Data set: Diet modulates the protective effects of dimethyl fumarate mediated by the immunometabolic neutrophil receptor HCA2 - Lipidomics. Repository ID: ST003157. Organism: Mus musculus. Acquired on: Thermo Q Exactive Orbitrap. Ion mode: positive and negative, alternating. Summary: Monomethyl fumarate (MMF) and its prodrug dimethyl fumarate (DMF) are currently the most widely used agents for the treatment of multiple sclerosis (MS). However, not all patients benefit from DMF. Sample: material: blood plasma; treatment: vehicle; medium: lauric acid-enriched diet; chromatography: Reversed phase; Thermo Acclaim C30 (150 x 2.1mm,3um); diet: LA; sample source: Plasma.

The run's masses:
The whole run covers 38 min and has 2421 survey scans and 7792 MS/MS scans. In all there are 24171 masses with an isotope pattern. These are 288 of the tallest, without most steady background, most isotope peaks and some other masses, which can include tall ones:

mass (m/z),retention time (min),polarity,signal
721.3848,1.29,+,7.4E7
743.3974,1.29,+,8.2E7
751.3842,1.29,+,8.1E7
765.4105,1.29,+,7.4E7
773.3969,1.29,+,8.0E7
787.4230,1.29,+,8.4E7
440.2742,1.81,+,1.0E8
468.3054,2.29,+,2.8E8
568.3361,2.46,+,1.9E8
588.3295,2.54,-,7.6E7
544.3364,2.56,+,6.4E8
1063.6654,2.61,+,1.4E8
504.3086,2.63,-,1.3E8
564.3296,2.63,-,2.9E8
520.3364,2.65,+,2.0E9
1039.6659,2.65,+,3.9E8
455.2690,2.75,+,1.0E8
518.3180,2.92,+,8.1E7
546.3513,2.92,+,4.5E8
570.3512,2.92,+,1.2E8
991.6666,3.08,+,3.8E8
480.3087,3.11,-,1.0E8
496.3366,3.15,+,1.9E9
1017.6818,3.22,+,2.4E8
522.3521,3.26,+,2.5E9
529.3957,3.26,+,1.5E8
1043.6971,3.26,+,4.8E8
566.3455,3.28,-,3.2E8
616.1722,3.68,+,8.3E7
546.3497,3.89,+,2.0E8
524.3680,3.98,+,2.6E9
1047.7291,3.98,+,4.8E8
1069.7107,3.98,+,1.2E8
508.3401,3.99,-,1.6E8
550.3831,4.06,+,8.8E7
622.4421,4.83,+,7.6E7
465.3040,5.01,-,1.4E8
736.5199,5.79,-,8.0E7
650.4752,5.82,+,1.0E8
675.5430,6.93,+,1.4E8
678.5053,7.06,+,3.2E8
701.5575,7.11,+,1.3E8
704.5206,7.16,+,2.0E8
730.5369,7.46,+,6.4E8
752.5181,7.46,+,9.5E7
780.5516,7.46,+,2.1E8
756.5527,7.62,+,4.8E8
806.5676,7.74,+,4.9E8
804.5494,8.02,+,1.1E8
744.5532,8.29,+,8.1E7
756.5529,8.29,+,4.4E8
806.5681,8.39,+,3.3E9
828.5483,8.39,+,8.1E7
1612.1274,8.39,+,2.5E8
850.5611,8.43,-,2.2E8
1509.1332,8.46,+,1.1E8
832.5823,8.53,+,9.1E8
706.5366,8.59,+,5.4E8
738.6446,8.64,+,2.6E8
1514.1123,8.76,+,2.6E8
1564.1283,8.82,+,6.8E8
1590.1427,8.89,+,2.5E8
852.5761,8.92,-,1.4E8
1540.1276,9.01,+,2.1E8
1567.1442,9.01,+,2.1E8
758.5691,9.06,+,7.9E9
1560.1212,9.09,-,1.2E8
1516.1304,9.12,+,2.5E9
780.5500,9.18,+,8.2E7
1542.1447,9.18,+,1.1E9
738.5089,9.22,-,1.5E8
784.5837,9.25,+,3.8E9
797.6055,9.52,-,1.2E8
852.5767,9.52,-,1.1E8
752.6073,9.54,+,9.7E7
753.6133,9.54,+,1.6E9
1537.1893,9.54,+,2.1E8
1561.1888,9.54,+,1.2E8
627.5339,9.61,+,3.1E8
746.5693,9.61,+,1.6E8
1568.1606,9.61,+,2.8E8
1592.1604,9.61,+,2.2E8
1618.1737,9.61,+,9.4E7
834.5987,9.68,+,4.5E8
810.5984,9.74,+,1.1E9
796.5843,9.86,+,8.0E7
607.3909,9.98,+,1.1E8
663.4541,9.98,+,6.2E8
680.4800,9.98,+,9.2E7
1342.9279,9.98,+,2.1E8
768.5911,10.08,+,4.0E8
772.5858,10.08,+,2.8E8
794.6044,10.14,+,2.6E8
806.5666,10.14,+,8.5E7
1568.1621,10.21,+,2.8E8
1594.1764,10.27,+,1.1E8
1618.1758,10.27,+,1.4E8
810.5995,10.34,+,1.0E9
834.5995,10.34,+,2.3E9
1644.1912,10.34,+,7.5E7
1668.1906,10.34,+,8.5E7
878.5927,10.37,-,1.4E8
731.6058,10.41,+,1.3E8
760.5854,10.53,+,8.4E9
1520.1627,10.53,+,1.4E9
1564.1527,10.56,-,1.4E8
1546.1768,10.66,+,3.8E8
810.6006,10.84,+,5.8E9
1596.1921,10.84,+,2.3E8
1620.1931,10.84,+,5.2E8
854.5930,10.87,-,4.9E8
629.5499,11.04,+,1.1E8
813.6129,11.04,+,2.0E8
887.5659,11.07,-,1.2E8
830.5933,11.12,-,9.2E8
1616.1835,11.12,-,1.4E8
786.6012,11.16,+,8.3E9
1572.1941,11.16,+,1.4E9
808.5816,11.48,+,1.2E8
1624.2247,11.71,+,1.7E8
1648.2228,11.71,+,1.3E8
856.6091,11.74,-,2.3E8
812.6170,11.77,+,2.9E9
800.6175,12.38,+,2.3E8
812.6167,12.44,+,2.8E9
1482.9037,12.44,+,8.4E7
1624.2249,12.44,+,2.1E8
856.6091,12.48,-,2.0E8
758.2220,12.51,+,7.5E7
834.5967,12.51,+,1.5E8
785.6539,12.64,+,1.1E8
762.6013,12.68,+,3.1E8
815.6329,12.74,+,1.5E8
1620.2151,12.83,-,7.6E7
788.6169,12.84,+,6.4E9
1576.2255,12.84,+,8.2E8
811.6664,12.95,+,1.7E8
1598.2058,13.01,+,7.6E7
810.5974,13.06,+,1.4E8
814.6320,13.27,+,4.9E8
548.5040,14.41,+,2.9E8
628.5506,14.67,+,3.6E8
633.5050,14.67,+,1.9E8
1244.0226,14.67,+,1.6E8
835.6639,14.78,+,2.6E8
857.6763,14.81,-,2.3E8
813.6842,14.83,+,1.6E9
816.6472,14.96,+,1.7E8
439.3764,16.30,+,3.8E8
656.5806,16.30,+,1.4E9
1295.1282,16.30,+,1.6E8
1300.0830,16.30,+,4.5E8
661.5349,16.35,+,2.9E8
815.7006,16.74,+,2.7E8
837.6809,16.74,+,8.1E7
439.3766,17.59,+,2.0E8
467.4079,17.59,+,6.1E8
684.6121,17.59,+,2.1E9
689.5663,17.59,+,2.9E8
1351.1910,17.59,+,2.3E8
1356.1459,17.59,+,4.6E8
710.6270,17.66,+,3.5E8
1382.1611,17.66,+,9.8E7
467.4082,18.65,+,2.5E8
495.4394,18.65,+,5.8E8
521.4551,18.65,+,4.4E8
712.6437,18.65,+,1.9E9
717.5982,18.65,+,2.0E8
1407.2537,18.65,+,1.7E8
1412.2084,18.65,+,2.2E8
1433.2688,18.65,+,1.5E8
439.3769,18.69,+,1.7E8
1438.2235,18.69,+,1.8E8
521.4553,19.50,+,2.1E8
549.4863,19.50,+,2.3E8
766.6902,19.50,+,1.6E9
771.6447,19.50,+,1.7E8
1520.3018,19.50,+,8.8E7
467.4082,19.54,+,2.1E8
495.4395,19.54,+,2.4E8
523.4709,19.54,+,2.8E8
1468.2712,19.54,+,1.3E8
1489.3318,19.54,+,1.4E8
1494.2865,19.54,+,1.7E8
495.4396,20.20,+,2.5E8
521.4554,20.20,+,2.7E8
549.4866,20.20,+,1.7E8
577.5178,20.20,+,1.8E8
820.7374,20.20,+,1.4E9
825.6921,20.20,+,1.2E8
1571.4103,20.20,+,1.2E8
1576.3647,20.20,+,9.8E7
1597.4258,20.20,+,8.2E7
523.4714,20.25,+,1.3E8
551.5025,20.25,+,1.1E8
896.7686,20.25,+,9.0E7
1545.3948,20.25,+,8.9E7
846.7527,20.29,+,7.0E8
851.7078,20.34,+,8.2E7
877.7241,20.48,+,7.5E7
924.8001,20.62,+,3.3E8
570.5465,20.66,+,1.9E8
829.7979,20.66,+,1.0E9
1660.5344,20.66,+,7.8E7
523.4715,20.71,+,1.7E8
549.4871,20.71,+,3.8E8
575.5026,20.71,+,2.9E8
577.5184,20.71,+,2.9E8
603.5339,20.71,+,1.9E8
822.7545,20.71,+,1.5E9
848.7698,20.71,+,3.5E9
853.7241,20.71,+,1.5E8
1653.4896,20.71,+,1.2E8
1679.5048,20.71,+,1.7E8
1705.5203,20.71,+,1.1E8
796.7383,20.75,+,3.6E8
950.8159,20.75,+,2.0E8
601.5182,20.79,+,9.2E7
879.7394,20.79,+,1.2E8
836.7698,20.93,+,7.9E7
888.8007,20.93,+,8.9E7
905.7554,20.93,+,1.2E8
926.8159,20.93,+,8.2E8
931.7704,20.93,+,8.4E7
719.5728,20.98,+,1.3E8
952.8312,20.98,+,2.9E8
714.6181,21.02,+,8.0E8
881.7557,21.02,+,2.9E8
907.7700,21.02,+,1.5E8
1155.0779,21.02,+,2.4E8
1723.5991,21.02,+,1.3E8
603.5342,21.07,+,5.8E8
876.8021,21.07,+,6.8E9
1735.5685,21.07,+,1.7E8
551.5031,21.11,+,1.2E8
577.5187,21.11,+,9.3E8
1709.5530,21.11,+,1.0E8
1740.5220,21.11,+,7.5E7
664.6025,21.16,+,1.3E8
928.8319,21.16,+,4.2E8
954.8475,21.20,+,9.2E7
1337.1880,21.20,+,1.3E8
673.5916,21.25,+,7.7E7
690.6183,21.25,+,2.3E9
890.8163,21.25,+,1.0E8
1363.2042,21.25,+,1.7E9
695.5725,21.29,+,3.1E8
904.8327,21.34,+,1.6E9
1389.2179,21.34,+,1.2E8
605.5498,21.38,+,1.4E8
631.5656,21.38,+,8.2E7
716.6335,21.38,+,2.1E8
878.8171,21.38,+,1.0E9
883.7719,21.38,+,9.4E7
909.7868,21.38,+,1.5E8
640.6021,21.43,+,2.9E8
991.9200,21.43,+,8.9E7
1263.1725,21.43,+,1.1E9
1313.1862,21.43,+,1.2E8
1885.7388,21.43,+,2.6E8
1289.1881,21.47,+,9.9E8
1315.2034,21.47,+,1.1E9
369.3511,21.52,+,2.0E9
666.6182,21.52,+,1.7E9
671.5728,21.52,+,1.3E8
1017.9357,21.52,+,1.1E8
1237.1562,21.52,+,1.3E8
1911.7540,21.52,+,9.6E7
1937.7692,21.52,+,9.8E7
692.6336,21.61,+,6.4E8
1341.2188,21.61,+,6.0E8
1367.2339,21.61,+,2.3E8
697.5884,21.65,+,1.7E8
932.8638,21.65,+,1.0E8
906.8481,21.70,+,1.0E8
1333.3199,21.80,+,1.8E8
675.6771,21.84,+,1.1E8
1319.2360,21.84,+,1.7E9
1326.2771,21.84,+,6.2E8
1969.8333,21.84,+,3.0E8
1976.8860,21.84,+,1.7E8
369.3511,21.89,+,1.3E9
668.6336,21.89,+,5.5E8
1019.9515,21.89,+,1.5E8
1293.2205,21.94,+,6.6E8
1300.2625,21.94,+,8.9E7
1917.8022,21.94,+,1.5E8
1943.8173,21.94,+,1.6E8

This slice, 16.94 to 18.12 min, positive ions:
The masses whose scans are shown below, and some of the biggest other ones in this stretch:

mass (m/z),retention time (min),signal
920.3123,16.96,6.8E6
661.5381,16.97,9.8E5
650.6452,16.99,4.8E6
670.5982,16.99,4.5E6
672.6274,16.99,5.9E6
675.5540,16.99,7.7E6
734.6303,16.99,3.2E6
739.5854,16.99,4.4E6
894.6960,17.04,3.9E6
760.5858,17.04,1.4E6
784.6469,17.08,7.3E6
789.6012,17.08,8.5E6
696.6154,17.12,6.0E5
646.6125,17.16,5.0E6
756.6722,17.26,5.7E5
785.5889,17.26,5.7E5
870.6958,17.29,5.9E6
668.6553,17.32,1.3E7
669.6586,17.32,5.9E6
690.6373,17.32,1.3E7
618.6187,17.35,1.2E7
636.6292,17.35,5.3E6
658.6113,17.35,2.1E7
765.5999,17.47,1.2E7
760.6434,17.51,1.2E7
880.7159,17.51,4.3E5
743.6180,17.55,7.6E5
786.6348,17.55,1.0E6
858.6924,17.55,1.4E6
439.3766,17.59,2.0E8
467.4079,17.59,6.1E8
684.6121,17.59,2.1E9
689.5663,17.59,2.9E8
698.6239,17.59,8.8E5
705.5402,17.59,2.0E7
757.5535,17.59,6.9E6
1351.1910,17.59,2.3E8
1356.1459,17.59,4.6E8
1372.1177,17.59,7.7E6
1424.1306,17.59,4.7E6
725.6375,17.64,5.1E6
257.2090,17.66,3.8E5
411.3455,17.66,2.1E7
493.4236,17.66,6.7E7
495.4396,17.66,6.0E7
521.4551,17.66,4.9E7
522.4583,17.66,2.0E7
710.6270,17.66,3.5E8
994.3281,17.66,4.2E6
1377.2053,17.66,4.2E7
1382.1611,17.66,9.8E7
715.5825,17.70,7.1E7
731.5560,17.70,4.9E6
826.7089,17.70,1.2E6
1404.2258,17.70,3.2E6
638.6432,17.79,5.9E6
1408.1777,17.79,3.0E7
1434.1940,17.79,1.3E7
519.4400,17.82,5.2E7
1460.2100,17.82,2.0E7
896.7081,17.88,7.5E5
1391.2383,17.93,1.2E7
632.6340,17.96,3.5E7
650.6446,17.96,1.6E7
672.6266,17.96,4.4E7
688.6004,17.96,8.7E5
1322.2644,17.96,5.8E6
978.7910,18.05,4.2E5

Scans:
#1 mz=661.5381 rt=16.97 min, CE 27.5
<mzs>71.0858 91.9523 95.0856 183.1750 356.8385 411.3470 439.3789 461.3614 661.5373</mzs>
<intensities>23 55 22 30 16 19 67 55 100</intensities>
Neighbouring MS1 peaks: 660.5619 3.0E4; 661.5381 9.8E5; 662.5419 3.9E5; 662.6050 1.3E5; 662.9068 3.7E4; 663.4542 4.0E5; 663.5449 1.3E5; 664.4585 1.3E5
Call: Best ion formula, uncertain: C39H74NaO6+.
Assigned peaks: 71.0858 C5H11+; 95.0856 C7H11+; 183.1750 C12H23O+; 461.3614 C27H50NaO4+; 661.5373 C39H74NaO6+ precursor

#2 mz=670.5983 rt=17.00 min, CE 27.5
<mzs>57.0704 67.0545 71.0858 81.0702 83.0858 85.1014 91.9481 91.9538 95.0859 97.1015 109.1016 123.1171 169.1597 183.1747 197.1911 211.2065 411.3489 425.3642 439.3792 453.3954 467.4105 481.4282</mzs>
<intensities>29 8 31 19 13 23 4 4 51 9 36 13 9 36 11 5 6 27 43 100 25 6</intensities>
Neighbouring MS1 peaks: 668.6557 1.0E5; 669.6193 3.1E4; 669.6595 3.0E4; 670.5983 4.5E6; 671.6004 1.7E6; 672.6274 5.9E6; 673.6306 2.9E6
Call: Lipid: TG 37:0 (C40H76O6, [M+NH4]+).
Assigned peaks: 57.0704 C4H9+; 67.0545 C5H7+; 71.0858 C5H11+; 81.0702 C6H9+; 83.0858 C6H11+; 85.1014 C6H13+; 95.0859 C7H11+; 97.1015 C7H13+; 109.1016 C8H13+; 123.1171 C9H15+; 169.1597 C11H21O+; 183.1747 C12H23O+; 197.1911 C13H25O+; 211.2065 C14H27O+; 411.3489 C25H47O4+; 425.3642 C26H49O4+; 439.3792 C27H51O4+; 453.3954 C28H53O4+; 467.4105 C29H55O4+; 481.4282 C30H57O4+ (loss of C10H23NO2)

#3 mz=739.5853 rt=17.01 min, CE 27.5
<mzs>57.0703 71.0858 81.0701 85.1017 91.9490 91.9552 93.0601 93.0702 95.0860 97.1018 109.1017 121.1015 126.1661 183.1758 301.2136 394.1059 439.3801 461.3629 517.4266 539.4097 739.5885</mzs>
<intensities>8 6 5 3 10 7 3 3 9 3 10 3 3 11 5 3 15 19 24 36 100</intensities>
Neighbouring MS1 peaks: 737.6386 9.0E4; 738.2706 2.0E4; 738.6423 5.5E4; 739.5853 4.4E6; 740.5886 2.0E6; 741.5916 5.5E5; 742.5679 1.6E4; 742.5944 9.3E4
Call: C45H80NaO6+; most likely C45H80O6 as [M+Na]+. No structure assigned. Confidence 0.92. Class: Glycerolipids.
Assigned peaks: 57.0703 C4H9+; 71.0858 C5H11+; 81.0701 C6H9+; 85.1017 C6H13+; 93.0702 C7H9+; 95.0860 C7H11+; 97.1018 C7H13+; 109.1017 C8H13+; 121.1015 C9H13+; 183.1758 C12H23O+; 301.2136 C18H30NaO2+; 539.4097 C33H56NaO4+; 739.5885 C45H80NaO6+ precursor

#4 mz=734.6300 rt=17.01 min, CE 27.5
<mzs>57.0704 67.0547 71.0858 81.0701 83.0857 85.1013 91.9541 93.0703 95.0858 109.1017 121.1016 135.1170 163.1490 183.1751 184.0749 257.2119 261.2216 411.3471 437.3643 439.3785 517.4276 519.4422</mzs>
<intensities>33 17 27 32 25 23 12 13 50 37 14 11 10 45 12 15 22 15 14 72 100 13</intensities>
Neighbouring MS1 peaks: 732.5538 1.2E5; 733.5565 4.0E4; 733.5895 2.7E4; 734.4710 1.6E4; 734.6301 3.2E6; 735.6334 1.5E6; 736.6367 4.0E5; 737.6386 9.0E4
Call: Comes out with scan 3, and the two masses fit one molecule, C45H80O6, as [M+Na]+ there and [M+NH4]+ here. Level 3: TG 42:3 | C45H80O6 | [M+NH4]+.
Assigned peaks: 57.0704 C4H9+; 67.0547 C5H7+; 71.0858 C5H11+; 81.0701 C6H9+; 83.0857 C6H11+; 85.1013 C6H13+; 93.0703 C7H9+; 95.0858 C7H11+; 109.1017 C8H13+; 121.1016 C9H13+; 135.1170 C10H15+; 163.1490 C12H19+; 183.1751 C12H23O+; 257.2119 C15H29O3+; 261.2216 C18H29O+; 411.3471 C25H47O4+; 437.3643 C27H49O4+; 439.3785 C27H51O4+; 517.4276 C33H57O4+; 519.4422 C33H59O4+

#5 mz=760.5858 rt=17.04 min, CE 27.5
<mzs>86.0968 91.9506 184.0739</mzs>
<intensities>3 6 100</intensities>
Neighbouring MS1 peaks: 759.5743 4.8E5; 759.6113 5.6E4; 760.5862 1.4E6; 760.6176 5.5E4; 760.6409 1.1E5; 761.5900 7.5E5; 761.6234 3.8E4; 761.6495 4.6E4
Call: Level 3: PC 34:1 | C42H82NO8P | [M+H]+.
Assigned peaks: 184.0739 C5H15NO4P+

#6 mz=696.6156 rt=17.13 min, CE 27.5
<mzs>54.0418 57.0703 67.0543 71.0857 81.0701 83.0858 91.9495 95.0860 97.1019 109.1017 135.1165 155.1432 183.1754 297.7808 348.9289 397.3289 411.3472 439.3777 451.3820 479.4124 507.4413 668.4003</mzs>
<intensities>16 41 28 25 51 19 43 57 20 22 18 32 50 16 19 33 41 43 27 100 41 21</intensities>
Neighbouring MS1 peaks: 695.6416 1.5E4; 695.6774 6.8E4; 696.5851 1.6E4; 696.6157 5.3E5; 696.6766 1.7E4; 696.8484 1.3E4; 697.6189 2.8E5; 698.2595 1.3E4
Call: Lipid: TG 39:1 (C42H78O6, [M+NH4]+). Sum composition; the individual chains are not resolved.
Assigned peaks: 57.0703 C4H9+; 67.0543 C5H7+; 71.0857 C5H11+; 81.0701 C6H9+; 83.0858 C6H11+; 95.0860 C7H11+; 97.1019 C7H13+; 109.1017 C8H13+; 135.1165 C10H15+; 155.1432 C10H19O+; 183.1754 C12H23O+; 397.3289 C24H45O4+; 411.3472 C25H47O4+; 439.3777 C27H51O4+; 451.3820 C28H51O4+; 479.4124 C30H55O4+; 507.4413 C32H59O4+ (loss of C10H23NO2)

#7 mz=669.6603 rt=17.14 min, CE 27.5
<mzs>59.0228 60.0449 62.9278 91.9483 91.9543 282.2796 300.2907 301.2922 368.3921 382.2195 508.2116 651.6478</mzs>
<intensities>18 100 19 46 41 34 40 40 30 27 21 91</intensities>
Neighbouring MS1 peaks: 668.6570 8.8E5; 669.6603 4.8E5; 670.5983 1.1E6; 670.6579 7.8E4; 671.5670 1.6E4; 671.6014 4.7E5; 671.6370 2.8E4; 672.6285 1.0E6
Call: Best ion formula, uncertain: C42H86NO4+. What was isolated is the M+1 isotope of that ion.

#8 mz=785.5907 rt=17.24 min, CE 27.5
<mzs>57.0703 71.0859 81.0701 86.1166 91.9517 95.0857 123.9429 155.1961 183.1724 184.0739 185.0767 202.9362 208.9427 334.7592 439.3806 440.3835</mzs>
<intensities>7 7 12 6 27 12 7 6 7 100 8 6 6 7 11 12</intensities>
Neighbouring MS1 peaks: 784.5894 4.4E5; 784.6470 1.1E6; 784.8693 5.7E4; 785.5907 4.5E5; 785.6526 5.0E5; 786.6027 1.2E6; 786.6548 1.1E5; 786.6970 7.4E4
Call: Small ions: 95.0857 C7H11+, 81.0701 C6H9+, 71.0859 C5H11+, 57.0703 C4H9+. The spectrum may be mixed.

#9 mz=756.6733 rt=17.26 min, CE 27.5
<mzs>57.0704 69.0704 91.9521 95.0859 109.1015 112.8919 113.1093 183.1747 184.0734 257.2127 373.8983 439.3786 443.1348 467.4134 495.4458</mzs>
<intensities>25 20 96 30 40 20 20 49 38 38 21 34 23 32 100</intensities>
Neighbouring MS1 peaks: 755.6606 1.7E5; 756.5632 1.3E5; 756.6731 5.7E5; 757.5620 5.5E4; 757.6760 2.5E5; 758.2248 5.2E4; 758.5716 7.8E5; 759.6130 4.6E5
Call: Small ions: 109.1015 C8H13+, 95.0859 C7H11+, 69.0704 C5H9+, 57.0704 C4H9+.

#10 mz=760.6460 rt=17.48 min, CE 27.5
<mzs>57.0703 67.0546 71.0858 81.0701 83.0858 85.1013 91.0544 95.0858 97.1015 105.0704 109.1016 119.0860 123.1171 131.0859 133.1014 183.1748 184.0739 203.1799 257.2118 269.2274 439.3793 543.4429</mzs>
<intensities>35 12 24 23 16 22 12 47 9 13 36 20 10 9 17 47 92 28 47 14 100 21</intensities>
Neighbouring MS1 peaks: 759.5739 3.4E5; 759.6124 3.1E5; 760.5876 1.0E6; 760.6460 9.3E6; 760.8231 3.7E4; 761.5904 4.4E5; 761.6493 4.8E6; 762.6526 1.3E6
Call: [M+NH4]+ of TG 44:4, C47H82O6 (rule-based lipid annotation).
Assigned peaks: 57.0703 C4H9+; 67.0546 C5H7+; 71.0858 C5H11+; 81.0701 C6H9+; 83.0858 C6H11+; 85.1013 C6H13+; 91.0544 C7H7+; 95.0858 C7H11+; 97.1015 C7H13+; 105.0704 C8H9+; 109.1016 C8H13+; 119.0860 C9H11+; 123.1171 C9H15+; 131.0859 C10H11+; 133.1014 C10H13+; 183.1748 C12H23O+; 203.1799 C15H23+; 257.2118 C15H29O3+; 269.2274 C20H29+; 439.3793 C27H51O4+; 543.4429 C35H59O4+

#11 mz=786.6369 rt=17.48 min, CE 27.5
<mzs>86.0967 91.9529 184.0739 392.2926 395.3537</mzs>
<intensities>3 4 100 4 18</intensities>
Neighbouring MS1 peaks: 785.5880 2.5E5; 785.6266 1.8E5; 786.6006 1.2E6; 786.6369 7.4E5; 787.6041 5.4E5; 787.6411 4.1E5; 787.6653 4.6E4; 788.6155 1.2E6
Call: C45H89NO7P+; most likely C45H88NO7P as [M+H]+. No structure assigned. Confidence 0.93.
Assigned peaks: 184.0739 C5H15NO4P+; 395.3537 C25H47O3+

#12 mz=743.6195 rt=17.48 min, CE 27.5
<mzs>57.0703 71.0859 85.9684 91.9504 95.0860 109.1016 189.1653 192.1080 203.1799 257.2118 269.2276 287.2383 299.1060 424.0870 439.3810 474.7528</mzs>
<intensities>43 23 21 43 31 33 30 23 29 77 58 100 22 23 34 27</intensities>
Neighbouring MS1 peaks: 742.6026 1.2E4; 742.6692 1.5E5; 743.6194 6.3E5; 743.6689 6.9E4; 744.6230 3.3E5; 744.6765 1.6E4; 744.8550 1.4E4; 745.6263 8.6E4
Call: Comes out with scan 10, and together they fit one molecule, C47H82O6, as [M+NH4]+ there and [M+H]+ here. That would make the ion C47H83O6+.
Assigned peaks: 57.0703 C4H9+; 71.0859 C5H11+; 95.0860 C7H11+; 109.1016 C8H13+; 189.1653 C14H21+; 203.1799 C15H23+; 257.2118 C15H29O3+; 269.2276 C20H29+; 287.2383 C20H31O+; 439.3810 C27H51O4+

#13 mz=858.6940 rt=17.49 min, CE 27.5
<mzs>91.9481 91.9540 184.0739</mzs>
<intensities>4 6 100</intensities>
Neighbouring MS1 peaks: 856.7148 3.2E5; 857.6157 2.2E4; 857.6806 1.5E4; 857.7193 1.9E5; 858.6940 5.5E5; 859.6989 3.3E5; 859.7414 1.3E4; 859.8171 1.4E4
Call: PC 41:1, C49H96NO8P, [M+H]+; phosphatidylcholine by its class-specific fragments.
Assigned peaks: 184.0739 C5H15NO4P+

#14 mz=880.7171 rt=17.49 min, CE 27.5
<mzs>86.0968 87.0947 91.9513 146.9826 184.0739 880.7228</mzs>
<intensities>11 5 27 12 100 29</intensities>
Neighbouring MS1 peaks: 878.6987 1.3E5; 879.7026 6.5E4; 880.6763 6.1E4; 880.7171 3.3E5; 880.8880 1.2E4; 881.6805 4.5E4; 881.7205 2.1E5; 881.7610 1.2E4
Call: [M+H]+ of PC O-44:4, C52H98NO7P. Confidence 0.99.
Assigned peaks: 86.0968 C5H12N+; 184.0739 C5H15NO4P+; 880.7228 C52H99NO7P+ precursor

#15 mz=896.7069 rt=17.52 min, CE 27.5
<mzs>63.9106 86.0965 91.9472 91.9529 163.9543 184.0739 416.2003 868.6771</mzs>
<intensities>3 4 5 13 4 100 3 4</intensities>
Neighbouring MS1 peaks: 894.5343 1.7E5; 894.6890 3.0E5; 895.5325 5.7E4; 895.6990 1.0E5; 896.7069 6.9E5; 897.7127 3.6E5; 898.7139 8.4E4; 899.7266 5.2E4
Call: phosphatidylcholine; PC 44:3; C52H98NO8P; [M+H]+.
Assigned peaks: 86.0965 C5H12N+; 184.0739 C5H15NO4P+

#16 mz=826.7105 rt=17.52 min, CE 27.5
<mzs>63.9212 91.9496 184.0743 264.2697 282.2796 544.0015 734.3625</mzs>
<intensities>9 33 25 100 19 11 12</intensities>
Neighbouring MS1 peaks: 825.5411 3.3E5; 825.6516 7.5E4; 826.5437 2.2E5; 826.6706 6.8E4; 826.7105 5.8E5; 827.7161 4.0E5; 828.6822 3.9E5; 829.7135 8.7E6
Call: [M+H]+ of HexCer 18:1;O2/25:0, C49H95NO8 (rule-based lipid annotation).
Assigned peaks: 264.2697 C18H34N+; 282.2796 C18H36NO+

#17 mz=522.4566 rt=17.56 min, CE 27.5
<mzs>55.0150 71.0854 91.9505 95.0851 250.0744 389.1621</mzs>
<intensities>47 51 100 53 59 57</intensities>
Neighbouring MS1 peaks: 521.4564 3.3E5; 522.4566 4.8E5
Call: Best ion formula, uncertain: C33H61O4+. What was isolated is the M+1 isotope of that ion.

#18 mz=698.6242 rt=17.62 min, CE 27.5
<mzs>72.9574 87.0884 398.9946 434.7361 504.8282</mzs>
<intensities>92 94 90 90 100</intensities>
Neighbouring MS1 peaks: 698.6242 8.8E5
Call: Reads as inorganic or metal-containing ion. Confidence 0.65.

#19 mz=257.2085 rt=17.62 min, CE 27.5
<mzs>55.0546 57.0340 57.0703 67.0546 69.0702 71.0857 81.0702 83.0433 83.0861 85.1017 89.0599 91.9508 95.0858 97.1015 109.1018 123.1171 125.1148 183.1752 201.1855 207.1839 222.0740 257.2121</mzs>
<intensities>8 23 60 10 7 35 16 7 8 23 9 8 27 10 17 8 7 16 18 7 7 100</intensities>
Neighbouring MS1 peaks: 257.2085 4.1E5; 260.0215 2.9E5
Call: Likely the lipid MG 12:0 (C15H30O4, [M+H-H2O]+). Confidence 0.71.
Assigned peaks: 55.0546 C4H7+; 57.0340 C3H5O+; 57.0703 C4H9+; 67.0546 C5H7+ (loss of C10H22O3); 69.0702 C5H9+ (loss of C10H20O3); 71.0857 C5H11+ (loss of C10H18O3); 81.0702 C6H9+ (loss of C9H20O3); 83.0861 C6H11+ (loss of C9H18O3); 85.1017 C6H13+ (loss of C9H16O3); 95.0858 C7H11+ (loss of C8H18O3); 97.1015 C7H13+ (loss of C8H16O3); 109.1018 C8H13+ (loss of C7H16O3); 123.1171 C9H15+ (loss of C6H14O3); 183.1752 C12H23O+ (loss of C3H6O2); 201.1855 C12H25O2+ (loss of C3H4O); 257.2121 C15H29O3+ precursor

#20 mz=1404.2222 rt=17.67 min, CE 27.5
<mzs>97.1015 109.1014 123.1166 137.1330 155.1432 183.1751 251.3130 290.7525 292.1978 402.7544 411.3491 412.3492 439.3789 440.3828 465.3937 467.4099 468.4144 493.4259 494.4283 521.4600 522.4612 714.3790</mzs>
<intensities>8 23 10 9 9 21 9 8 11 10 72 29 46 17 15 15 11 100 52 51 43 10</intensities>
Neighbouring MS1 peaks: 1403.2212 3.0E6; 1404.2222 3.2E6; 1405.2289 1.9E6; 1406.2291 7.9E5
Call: Small ions: 137.1330 C10H17+, 109.1014 C8H13+, 97.1015 C7H13+.

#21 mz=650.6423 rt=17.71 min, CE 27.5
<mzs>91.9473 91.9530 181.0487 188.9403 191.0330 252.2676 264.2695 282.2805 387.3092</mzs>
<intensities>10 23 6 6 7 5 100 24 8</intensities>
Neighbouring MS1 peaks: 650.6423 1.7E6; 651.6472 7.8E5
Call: Fragments are those of a ceramide. Mass fits Cer 18:1;O2/24:0, C42H83NO3, as [M+H]+.
Assigned peaks: 252.2676 C17H34N+; 264.2695 C18H34N+; 282.2805 C18H36NO+

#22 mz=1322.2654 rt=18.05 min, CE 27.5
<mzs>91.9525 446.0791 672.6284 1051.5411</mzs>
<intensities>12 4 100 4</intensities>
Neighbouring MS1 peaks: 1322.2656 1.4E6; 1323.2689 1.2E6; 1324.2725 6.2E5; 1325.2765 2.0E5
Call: This mass peaks at the same time as that of scan 21, and together they fit one molecule, C42H83NO3, as [M+H]+ there and [2M+Na]+ here. So this ion is probably C84H166N2NaO6+.

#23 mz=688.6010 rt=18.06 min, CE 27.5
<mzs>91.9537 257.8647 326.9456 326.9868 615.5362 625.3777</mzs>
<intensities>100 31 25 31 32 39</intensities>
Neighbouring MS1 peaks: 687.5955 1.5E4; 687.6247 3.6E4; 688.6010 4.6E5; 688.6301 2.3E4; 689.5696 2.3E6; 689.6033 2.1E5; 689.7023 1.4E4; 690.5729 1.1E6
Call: This mass peaks at the same time as that of scan 21, and the two masses fit one molecule, C42H83NO3, as [M+H]+ there and [M+K]+ here. From this scan alone: Reads as inorganic or metal-containing ion. Confidence 0.65.

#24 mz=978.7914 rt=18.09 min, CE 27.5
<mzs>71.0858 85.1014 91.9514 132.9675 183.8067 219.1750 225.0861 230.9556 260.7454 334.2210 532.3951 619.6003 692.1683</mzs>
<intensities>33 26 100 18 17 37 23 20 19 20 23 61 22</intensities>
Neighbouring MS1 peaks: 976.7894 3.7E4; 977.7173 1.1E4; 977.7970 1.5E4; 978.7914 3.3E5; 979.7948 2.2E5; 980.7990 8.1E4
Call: Small ions: 85.1014 C6H13+, 71.0858 C5H11+.

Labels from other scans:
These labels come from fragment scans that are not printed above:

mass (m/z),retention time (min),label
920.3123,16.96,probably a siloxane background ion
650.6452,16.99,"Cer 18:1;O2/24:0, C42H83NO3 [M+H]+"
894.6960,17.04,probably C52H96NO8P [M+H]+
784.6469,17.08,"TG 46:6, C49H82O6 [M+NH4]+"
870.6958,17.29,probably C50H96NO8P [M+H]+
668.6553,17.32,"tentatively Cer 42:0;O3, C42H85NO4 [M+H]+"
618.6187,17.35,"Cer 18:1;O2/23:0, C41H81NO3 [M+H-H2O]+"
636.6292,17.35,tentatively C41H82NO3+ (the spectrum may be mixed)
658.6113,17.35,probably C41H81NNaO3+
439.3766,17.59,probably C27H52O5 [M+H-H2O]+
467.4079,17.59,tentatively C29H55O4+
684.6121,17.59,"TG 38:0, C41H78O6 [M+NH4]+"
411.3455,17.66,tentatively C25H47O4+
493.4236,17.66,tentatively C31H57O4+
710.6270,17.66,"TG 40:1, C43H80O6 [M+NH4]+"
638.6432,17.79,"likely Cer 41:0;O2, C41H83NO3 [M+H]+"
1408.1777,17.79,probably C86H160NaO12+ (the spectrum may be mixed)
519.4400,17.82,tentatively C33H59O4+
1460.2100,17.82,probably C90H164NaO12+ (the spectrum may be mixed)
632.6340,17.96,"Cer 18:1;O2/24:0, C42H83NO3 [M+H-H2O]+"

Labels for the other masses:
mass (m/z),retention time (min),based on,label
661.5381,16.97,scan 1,tentatively C39H74NaO6+
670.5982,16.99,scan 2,"TG 37:0, C40H76O6 [M+NH4]+"
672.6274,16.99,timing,probably [M+Na]+ of the molecule that gives 650.6452 (Cer 18:1;O2/24:0)
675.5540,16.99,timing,probably [M+Na]+ of the molecule that gives 670.5982 (TG 37:0)
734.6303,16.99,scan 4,"TG 42:3, C45H80O6 [M+NH4]+"
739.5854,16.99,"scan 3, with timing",probably [M+Na]+ of the molecule that gives 734.6303 (TG 42:3)
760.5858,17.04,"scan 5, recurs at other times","PC 34:1, C42H82NO8P [M+H]+ (perhaps background, or a peak's tail)"
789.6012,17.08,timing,probably [M+Na]+ of the molecule that gives 784.6469 (TG 46:6)
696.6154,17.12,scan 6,"TG 39:1, C42H78O6 [M+NH4]+"
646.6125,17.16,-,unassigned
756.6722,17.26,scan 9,unassigned
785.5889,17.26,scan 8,unassigned
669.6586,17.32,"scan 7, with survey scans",probably an isotope peak of 668.6553
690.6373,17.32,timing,probably [M+Na]+ of the molecule that gives 668.6553 (tentatively Cer 42:0;O3)
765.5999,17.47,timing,probably [M+Na]+ of the molecule that gives 760.6434 (TG 44:4)
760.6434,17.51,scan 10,"TG 44:4, C47H82O6 [M+NH4]+"
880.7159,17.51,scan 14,"PC O-44:4, C52H98NO7P [M+H]+"
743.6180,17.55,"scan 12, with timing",probably [M+H]+ of the molecule that gives 760.6434 (TG 44:4)
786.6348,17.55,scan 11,probably C45H88NO7P [M+H]+
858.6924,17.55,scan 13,"PC 41:1, C49H96NO8P [M+H]+"
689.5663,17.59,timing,probably [M+Na]+ of the molecule that gives 684.6121 (TG 38:0)
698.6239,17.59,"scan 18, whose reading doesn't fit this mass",unassigned
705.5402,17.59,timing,probably [M+K]+ of the molecule that gives 684.6121 (TG 38:0)
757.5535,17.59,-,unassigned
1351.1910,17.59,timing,probably [2M+NH4]+ of the molecule that gives 684.6121 (TG 38:0)
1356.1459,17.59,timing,probably [2M+Na]+ of the molecule that gives 684.6121 (TG 38:0)
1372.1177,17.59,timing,probably [2M+K]+ of the molecule that gives 684.6121 (TG 38:0)
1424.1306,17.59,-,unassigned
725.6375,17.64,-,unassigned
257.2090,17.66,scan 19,"likely MG 12:0, C15H30O4 [M+H-H2O]+"
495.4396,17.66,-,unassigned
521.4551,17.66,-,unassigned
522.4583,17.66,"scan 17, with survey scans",probably an isotope peak of 521.4551
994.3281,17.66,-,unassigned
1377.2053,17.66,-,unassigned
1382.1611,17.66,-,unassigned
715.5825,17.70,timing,probably [M+Na]+ of the molecule that gives 710.6270 (TG 40:1)
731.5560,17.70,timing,probably [M+K]+ of the molecule that gives 710.6270 (TG 40:1)
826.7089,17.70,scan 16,"HexCer 18:1;O2/25:0, C49H95NO8 [M+H]+"
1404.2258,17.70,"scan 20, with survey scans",probably an isotope peak of 1403.2227
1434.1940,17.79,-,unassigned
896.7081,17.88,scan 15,"PC 44:3, C52H98NO8P [M+H]+"
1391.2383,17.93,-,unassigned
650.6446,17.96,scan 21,"Cer 18:1;O2/24:0, C42H83NO3 [M+H]+"
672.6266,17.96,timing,probably [M+Na]+ of the molecule that gives 650.6446 (Cer 18:1;O2/24:0)
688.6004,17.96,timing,probably [M+K]+ of the molecule that gives 650.6446 (Cer 18:1;O2/24:0)
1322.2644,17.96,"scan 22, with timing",probably [2M+Na]+ of the molecule that gives 650.6446 (Cer 18:1;O2/24:0)
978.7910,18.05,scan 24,unassigned

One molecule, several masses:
- At 16.99 min, 2 masses probably come from one molecule, TG 37:0 (C40H76O6): 670.5982 [M+NH4]+ and 675.5540 [M+Na]+.
- At 16.99 min, 2 masses probably come from one molecule, TG 42:3 (C45H80O6): 734.6303 [M+NH4]+ and 739.5854 [M+Na]+.
- At 16.99 min, 2 masses probably come from one molecule, Cer 18:1;O2/24:0 (C42H83NO3): 650.6452 [M+H]+ and 672.6274 [M+Na]+.
- At 17.08 min, 2 masses probably come from one molecule, TG 46:6 (C49H82O6): 784.6469 [M+NH4]+ and 789.6012 [M+Na]+.
- At 17.32 min, 2 masses probably come from one molecule, tentatively Cer 42:0;O3 (C42H85NO4): 668.6553 [M+H]+ and 690.6373 [M+Na]+.
- At 17.51 min, 3 masses probably come from one molecule, TG 44:4 (C47H82O6): 760.6434 [M+NH4]+, 743.6180 [M+H]+ and 765.5999 [M+Na]+.
- At 17.59 min, 6 masses probably come from one molecule, TG 38:0 (C41H78O6): 684.6121 [M+NH4]+, 689.5663 [M+Na]+, 705.5402 [M+K]+, 1356.1459 [2M+Na]+, 1351.1910 [2M+NH4]+ and 1372.1177 [2M+K]+.
- At 17.66 min, 3 masses probably come from one molecule, TG 40:1 (C43H80O6): 710.6270 [M+NH4]+, 715.5825 [M+Na]+ and 731.5560 [M+K]+.
- At 17.96 min, 4 masses probably come from one molecule, Cer 18:1;O2/24:0 (C42H83NO3): 650.6446 [M+H]+, 672.6266 [M+Na]+, 688.6004 [M+K]+ and 1322.2644 [2M+Na]+.